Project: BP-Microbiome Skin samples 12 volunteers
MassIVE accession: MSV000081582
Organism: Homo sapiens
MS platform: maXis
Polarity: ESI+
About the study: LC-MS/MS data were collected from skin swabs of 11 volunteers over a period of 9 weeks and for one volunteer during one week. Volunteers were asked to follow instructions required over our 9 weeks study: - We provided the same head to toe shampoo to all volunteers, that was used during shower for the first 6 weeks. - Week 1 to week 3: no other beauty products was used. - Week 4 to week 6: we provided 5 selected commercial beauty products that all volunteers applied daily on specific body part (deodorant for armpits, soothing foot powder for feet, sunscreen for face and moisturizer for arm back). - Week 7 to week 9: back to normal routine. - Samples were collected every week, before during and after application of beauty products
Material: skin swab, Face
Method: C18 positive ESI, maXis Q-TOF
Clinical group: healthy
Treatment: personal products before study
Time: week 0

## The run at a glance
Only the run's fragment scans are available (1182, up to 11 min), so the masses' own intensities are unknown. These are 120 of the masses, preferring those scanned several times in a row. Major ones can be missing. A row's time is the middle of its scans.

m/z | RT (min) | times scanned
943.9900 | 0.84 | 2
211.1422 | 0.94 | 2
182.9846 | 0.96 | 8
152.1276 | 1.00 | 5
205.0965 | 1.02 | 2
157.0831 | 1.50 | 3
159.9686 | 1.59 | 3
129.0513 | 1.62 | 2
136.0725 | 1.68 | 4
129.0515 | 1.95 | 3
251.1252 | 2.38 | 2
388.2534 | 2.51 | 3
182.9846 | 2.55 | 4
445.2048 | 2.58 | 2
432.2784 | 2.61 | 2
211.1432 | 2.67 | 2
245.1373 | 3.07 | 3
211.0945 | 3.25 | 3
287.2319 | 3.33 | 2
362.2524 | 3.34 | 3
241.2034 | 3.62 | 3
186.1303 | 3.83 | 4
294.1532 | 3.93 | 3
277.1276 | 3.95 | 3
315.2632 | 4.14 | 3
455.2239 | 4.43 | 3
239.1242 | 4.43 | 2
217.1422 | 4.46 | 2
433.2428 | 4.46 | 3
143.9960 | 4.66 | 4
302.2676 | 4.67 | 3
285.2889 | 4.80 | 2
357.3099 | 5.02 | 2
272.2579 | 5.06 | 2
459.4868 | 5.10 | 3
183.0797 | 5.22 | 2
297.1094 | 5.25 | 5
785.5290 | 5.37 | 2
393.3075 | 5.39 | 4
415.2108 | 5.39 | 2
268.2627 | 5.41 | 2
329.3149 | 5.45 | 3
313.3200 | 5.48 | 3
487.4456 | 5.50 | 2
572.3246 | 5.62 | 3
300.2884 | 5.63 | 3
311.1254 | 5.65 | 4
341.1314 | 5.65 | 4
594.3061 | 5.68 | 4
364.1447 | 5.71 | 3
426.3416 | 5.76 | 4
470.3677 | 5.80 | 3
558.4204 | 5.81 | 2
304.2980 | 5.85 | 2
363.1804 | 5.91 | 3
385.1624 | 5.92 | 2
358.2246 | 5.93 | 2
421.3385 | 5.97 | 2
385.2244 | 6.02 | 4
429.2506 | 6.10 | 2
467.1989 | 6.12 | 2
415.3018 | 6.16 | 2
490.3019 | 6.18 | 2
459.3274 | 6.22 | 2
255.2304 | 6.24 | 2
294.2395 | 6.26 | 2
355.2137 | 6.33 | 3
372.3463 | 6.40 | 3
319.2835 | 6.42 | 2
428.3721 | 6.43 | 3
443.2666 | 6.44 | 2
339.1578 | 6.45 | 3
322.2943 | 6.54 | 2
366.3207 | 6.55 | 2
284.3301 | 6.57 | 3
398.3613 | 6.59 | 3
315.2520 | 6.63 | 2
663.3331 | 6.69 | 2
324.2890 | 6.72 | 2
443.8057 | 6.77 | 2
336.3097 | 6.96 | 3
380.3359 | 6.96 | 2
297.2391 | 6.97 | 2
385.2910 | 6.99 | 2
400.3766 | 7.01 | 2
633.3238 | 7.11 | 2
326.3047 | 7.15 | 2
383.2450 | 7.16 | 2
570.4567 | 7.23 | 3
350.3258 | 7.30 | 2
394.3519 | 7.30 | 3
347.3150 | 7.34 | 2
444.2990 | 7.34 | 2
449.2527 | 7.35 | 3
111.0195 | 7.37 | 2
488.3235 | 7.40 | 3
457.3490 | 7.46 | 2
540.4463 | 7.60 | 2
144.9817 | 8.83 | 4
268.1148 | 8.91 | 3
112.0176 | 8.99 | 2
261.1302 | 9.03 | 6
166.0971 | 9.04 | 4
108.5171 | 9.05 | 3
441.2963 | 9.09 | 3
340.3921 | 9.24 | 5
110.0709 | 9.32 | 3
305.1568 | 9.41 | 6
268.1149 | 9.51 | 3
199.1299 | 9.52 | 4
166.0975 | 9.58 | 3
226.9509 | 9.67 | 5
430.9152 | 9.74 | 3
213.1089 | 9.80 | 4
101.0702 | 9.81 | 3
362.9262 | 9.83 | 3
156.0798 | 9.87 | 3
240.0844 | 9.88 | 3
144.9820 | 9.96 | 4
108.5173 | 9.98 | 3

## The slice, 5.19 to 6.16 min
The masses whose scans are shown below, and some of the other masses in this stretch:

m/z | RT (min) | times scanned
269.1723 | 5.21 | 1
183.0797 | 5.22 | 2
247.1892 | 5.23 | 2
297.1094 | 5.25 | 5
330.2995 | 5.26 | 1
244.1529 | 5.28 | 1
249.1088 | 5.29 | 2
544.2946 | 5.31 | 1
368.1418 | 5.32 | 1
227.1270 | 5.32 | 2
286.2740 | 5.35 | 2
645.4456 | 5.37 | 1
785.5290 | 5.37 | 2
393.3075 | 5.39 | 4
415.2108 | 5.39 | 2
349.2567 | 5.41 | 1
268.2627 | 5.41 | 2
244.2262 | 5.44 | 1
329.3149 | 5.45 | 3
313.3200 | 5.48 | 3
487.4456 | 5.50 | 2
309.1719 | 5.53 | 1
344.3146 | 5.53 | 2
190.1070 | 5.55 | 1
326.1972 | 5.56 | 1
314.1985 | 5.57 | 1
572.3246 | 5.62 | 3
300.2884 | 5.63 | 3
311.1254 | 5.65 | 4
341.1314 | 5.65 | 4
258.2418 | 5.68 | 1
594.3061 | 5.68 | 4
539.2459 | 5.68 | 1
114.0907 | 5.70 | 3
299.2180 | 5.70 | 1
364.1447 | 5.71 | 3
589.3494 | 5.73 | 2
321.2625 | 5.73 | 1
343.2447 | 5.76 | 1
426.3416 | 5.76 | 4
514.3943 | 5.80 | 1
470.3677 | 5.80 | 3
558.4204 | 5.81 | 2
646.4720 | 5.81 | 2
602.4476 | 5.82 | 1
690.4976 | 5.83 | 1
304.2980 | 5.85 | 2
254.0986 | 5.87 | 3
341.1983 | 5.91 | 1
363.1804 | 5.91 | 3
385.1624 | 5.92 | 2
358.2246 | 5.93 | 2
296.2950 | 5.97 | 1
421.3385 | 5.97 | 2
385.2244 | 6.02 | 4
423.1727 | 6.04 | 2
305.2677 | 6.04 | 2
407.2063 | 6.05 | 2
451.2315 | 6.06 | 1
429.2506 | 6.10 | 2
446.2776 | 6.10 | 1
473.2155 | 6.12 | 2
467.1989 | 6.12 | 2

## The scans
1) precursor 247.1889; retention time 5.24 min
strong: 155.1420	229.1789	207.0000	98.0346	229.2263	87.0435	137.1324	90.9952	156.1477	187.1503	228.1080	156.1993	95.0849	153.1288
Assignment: Lipid MG 10:0 (C13H26O4, [M+H]+); chains and positions are not fixed.
Peak assignments:
87.0435 C4H7O2+ (loss of C9H20O2)
95.0849 C7H11+
137.1324 C10H17+
155.1420 C10H19O+ (loss of C3H8O3)
229.1789 C13H25O3+ (loss of H2O)

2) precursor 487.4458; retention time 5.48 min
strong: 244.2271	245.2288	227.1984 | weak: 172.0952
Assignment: The ion is C28H59N2O4+.
Peak assignments:
172.0952 C8H14NO3+
227.1984 C14H27O2+
244.2271 C14H30NO2+

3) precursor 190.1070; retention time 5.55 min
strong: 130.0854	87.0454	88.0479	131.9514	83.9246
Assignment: The ion is C8H16NO4+.
Peak assignments:
87.0454 C4H7O2+ (loss of C4H9NO2)
130.0854 C6H12NO2+ (loss of C2H4O2)

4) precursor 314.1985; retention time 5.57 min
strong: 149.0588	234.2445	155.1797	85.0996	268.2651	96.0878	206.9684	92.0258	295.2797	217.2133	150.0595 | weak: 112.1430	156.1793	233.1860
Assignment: Small ions: 155.1797 C11H23+, 85.0996 C6H13+.

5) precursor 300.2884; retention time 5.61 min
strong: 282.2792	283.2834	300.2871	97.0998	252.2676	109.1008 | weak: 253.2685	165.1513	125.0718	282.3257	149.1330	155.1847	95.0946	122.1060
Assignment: The ion is C18H38NO2+.
Peak assignments:
97.0998 C7H13+
109.1008 C8H13+
149.1330 C11H17+
252.2676 C17H34N+ (loss of CH4O2)
282.2792 C18H36NO+ (loss of H2O)
300.2871 precursor

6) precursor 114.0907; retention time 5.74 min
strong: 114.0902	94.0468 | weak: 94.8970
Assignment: The ion is C6H12NO+. This scan alone may not settle the call.

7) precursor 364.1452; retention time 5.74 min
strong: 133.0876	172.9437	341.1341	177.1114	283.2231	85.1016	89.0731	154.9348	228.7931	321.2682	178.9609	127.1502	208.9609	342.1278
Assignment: Small ions: 85.1016 C6H13+.

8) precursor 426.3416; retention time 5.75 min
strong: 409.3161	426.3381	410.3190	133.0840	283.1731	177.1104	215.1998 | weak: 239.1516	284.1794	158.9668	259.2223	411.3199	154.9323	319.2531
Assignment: Losses from the precursor: NH3 to 409.3161.

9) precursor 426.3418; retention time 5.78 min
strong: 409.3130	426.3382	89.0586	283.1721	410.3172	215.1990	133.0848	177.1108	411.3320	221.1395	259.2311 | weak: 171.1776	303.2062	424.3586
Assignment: Losses from the precursor: NH3 to 409.3130. Small ions: 89.0586 C4H9O2+.

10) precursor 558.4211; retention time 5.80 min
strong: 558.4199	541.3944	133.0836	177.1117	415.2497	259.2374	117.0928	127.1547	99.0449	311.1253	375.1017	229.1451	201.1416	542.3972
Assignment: Tentative composition C27H60NO10+. Another ion of the same compound would help confirm this.

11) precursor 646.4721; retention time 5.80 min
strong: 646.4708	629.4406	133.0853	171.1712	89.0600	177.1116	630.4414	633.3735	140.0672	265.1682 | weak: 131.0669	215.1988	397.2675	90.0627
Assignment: Losses from the precursor: NH3 to 629.4406. Small ions: 89.0600 C4H9O2+.

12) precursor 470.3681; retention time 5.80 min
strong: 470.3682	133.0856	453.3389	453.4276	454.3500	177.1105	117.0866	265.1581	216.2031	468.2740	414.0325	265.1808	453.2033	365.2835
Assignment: The ion is C23H52NO8+. This scan alone may not settle the call.

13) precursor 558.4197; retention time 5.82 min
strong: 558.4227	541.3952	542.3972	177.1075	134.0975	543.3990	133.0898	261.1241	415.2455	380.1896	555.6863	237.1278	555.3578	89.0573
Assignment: Tentative composition C27H60NO10+. Another ion of the same compound would help confirm this.

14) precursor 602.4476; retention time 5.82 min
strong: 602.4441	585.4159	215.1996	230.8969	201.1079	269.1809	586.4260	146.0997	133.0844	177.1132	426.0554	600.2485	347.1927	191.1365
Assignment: Tentative composition C29H64NO11+. The call may need more than this one scan. Much of the strong signal is not assigned to this ion.

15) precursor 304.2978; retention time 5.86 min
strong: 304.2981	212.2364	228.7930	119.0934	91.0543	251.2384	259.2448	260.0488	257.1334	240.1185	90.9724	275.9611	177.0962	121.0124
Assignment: The ion is C21H38N+. This scan alone may not settle the call. Much of the strong signal is not assigned to this ion.

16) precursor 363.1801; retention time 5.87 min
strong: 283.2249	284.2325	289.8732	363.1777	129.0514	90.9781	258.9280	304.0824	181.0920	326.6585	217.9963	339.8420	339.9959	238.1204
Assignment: Tentative composition C15H32NaO6S+. This scan alone may not settle the call.

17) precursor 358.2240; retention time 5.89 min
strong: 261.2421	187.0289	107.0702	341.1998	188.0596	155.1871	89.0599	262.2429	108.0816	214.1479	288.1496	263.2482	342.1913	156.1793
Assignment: Tentative composition C15H36NO6S+. This scan alone may not settle the call.

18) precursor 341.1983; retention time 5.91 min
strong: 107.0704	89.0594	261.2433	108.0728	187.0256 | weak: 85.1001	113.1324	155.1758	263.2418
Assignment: [M+H]+ of C15H32O6S; a weak lead is 2-(2-undecoxyethoxy)ethyl hydrogen sulfate, CCCCCCCCCCCOCCOCCOS(=O)(=O)O or something close to it. Class: Organic sulfuric acids and derivatives.
Peak assignments:
85.1001 C6H13+
89.0594 C4H9O2+
107.0704 C4H11O3+
113.1324 C8H17+
187.0256 C4H11O6S+ (loss of C11H22)
261.2433 C15H33O3+ (loss of SO3)

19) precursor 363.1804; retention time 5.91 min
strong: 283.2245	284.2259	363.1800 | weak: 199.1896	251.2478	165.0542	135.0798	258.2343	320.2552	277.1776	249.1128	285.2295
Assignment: Comes out with scan 18, and together they fit one molecule, C15H32O6S, as [M+H]+ there and [M+Na]+ here. The ion is then C15H32NaO6S+.
Ranked candidates for C15H32O6S [M+Na]+:
24% 2-(2-undecoxyethoxy)ethyl hydrogen sulfate, CCCCCCCCCCCOCCOCCOS(=O)(=O)O
12% (3-dodecoxy-2-hydroxypropyl) hydrogen sulfate, CCCCCCCCCCCCOCC(O)COS(=O)(=O)O
4% (2-dodecoxy-3-hydroxypropyl) hydrogen sulfate, CCCCCCCCCCCCOC(CO)COS(=O)(=O)O
3% 2,3-dihydroxypentadecyl hydrogen sulfate, CCCCCCCCCCCCC(O)C(O)COS(=O)(=O)O
57% something else
Peak assignments:
135.0798 C9H11O+
283.2245 C15H32NaO3+ (loss of SO3)
363.1800 precursor

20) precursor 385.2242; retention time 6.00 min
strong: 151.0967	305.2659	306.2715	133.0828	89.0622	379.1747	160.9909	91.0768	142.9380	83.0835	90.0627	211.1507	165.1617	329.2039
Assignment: The ion is C17H37O7S+. This scan alone may not settle the call.

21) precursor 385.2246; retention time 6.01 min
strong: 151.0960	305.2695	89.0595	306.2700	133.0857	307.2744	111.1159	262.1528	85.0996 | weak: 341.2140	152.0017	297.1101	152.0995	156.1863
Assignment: [M+H]+ of C17H36O7S; a weak lead is 2-[2-(2-undecoxyethoxy)ethoxy]ethyl hydrogen sulfate, CCCCCCCCCCCOCCOCCOCCOS(=O)(=O)O or something close to it. Class: Organic sulfuric acids and derivatives. This scan alone may not settle the call.
Peak assignments:
85.0996 C6H13+
89.0595 C4H9O2+
111.1159 C8H15+
133.0857 C6H13O3+
151.0960 C6H15O4+
305.2695 C17H37O4+ (loss of SO3)

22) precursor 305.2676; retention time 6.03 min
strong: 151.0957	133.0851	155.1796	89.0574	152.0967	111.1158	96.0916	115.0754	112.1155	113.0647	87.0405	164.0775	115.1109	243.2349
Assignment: Tentative composition C17H37O4+. Much of the strong signal is not assigned to this ion.

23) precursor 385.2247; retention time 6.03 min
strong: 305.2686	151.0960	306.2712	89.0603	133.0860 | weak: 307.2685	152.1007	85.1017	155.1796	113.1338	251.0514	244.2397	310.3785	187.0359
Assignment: [M+H]+ of C17H36O7S; a weak lead is 2-[2-(2-undecoxyethoxy)ethoxy]ethyl hydrogen sulfate, CCCCCCCCCCCOCCOCCOCCOS(=O)(=O)O or something close to it. Class: Organic sulfuric acids and derivatives.
Peak assignments:
85.1017 C6H13+
89.0603 C4H9O2+
113.1338 C8H17+
133.0860 C6H13O3+
151.0960 C6H15O4+
155.1796 C11H23+
305.2686 C17H37O4+ (loss of SO3)

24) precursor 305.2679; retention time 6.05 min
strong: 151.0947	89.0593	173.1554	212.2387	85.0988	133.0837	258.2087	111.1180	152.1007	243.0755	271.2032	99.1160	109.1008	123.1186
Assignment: Tentative composition C17H37O4+. Much of the strong signal is not assigned to this ion.

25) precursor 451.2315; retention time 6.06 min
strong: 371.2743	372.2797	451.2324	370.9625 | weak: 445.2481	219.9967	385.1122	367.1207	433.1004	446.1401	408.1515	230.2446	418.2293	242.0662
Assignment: Ion C19H40NaO8S+, likely [M+Na]+ of C19H40O8S; structure open. Another ion of the same compound would help confirm this.
Peak assignments:
371.2743 C19H40NaO5+ (loss of SO3)
451.2324 precursor

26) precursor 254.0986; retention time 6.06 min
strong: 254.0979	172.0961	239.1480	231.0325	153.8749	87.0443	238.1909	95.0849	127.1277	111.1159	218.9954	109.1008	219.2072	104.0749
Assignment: Small ions: 87.0443 C4H7O2+.

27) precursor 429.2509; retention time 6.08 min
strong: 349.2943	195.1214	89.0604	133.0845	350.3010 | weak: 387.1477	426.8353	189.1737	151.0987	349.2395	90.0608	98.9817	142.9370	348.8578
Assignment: Elutes with scan 25, and together they fit one molecule, C19H40O8S, as [M+Na]+ there and [M+H]+ here. The ion is then C19H41O8S+.
Ranked candidates for C19H40O8S [M+H]+:
43% CCCCCCCCCCCOCCOCCOCCOCCOS(=O)(=O)O
57% something else
Peak assignments:
89.0604 C4H9O2+
133.0845 C6H13O3+
349.2395 C18H37O4S+ (loss of CH4O4)
349.2943 C19H41O5+ (loss of SO3)

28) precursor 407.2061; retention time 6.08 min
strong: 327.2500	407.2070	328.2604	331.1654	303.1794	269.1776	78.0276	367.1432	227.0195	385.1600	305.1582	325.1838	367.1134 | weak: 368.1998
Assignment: Appears at about the same time as scan 21, and together they fit one molecule, C17H36O7S, as [M+H]+ there and [M+Na]+ here. The ion is then C17H36NaO7S+.
Ranked candidates for C17H36O7S [M+Na]+:
38% 2-[2-(2-undecoxyethoxy)ethoxy]ethyl hydrogen sulfate, CCCCCCCCCCCOCCOCCOCCOS(=O)(=O)O
62% something else
Peak assignments:
305.1582 C12H26NaO7+ (loss of C5H10S)
327.2500 C17H36NaO4+ (loss of SO3)
407.2070 precursor

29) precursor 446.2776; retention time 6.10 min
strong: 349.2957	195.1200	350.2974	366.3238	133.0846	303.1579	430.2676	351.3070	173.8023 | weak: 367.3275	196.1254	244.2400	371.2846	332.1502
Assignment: Comes out with scan 25, and the two masses fit one molecule, C19H40O8S, as [M+Na]+ there and [M+NH4]+ here. [M+NH4]+ of C19H40O8S; a weak lead is CCCCCCCCCCCOCCOCCOCCOCCOS(=O)(=O)O or something close to it. Class: Organic sulfuric acids and derivatives. This scan alone may not settle the call.
Peak assignments:
133.0846 C6H13O3+
195.1200 C12H19S+
349.2957 C19H41O5+ (loss of H3NO3S)

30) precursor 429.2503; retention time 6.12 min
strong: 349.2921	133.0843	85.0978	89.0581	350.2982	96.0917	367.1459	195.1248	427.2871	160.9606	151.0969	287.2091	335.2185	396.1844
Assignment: Elutes with scan 29, and the two masses fit one molecule, C19H40O8S, as [M+NH4]+ there and [M+H]+ here. So this ion is probably C19H41O8S+.

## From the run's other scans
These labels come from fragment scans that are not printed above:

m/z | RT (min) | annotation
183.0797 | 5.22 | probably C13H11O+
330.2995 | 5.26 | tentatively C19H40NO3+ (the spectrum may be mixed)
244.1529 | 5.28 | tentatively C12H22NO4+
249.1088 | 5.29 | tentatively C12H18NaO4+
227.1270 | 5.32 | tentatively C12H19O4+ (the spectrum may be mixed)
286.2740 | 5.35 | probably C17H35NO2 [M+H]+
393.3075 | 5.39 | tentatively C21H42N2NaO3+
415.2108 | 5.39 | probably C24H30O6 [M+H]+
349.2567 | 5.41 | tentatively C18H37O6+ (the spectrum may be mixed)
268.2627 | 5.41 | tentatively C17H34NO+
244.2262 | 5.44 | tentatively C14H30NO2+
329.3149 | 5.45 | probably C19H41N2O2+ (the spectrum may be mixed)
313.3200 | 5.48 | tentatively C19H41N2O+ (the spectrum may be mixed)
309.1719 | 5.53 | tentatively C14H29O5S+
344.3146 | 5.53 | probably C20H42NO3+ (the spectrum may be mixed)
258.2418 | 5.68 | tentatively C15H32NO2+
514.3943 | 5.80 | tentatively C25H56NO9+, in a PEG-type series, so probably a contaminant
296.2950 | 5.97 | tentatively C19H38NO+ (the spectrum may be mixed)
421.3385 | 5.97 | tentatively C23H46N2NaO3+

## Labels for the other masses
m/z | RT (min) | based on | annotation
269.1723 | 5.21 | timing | probably [M+Na]+ of the molecule that gives 247.1892 (MG 10:0)
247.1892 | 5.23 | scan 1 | MG 10:0, C13H26O4 [M+H]+
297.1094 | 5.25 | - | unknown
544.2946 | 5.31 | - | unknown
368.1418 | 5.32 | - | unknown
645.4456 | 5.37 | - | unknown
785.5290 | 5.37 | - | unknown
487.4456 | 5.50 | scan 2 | C28H59N2O4+
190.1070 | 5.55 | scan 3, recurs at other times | C8H16NO4+ (perhaps background, or a peak's tail)
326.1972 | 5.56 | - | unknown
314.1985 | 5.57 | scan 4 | unknown
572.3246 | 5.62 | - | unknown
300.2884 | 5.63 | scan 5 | C18H38NO2+
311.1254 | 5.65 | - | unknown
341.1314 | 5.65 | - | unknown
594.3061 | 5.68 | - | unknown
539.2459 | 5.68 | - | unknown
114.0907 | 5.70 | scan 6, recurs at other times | probably C6H12NO+ (perhaps background, or a peak's tail)
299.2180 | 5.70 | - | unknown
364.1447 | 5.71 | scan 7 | unknown
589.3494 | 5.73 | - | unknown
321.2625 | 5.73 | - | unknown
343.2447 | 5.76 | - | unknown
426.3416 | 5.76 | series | probably a PEG-type polymer or detergent, one of a series with steps of C2H4O
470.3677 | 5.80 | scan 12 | probably C23H52NO8+, in a PEG-type series, so probably a contaminant
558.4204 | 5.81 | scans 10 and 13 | tentatively C27H60NO10+, in a PEG-type series, so probably a contaminant
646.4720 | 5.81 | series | probably a PEG-type polymer or detergent, one of a series with steps of C2H4O
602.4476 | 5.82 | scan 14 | tentatively C29H64NO11+ (the spectrum may be mixed), in a PEG-type series, so probably a contaminant
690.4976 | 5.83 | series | probably a PEG-type polymer or detergent, one of a series with steps of C2H4O
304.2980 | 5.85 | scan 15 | probably C21H38N+ (the spectrum may be mixed)
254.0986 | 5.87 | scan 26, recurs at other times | unknown (perhaps background, or a peak's tail)
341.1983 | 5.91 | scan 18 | tentatively 2-(2-undecoxyethoxy)ethyl hydrogen sulfate or an isomer, C15H32O6S [M+H]+, usually a lab contaminant
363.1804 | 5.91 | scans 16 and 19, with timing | probably [M+Na]+ of the molecule that gives 341.1983 (tentatively 2-(2-undecoxyethoxy)ethyl hydrogen sulfate or an isomer), usually a lab contaminant
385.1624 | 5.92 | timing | probably [M+2Na-H]+ of the molecule that gives 341.1983 (tentatively 2-(2-undecoxyethoxy)ethyl hydrogen sulfate or an isomer), usually a lab contaminant
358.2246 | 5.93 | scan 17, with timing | probably [M+NH4]+ of the molecule that gives 341.1983 (tentatively 2-(2-undecoxyethoxy)ethyl hydrogen sulfate or an isomer), usually a lab contaminant
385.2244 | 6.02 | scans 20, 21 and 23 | tentatively 2-[2-(2-undecoxyethoxy)ethoxy]ethyl hydrogen sulfate or an isomer, C17H36O7S [M+H]+, usually a lab contaminant
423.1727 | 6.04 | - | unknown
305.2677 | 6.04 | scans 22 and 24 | tentatively C17H37O4+ (the spectrum may be mixed)
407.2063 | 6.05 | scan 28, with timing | probably [M+Na]+ of the molecule that gives 385.2244 (C17H36O7S), usually a lab contaminant
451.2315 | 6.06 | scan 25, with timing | probably [M+Na]+ of the molecule that gives 446.2776 (tentatively CCCCCCCCCCCOCCOCCOCCOCCOS(=O)(=O)O or an isomer), usually a lab contaminant
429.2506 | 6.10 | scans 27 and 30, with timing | probably [M+H]+ of the molecule that gives 446.2776 (tentatively CCCCCCCCCCCOCCOCCOCCOCCOS(=O)(=O)O or an isomer), usually a lab contaminant
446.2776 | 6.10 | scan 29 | tentatively CCCCCCCCCCCOCCOCCOCCOCCOS(=O)(=O)O or an isomer, C19H40O8S [M+NH4]+, usually a lab contaminant
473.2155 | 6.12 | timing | probably [M+2Na-H]+ of the molecule that gives 446.2776 (tentatively CCCCCCCCCCCOCCOCCOCCOCCOS(=O)(=O)O or an isomer), usually a lab contaminant
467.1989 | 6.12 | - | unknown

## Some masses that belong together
- At 5.23 min, 2 masses probably come from one molecule, MG 10:0 (C13H26O4): 247.1892 [M+H]+ and 269.1723 [M+Na]+.
- At 5.91 min, 4 masses probably come from one molecule, tentatively 2-(2-undecoxyethoxy)ethyl hydrogen sulfate or an isomer (C15H32O6S), usually a lab contaminant: 341.1983 [M+H]+, 363.1804 [M+Na]+, 358.2246 [M+NH4]+ and 385.1624 [M+2Na-H]+.
- At 6.02 min, 2 masses probably come from one molecule, tentatively 2-[2-(2-undecoxyethoxy)ethoxy]ethyl hydrogen sulfate or an isomer (C17H36O7S), usually a lab contaminant: 385.2244 [M+H]+ and 407.2063 [M+Na]+.
- At 6.10 min, 4 masses probably come from one molecule, tentatively CCCCCCCCCCCOCCOCCOCCOCCOS(=O)(=O)O or an isomer (C19H40O8S), usually a lab contaminant: 446.2776 [M+NH4]+, 429.2506 [M+H]+, 451.2315 [M+Na]+ and 473.2155 [M+2Na-H]+.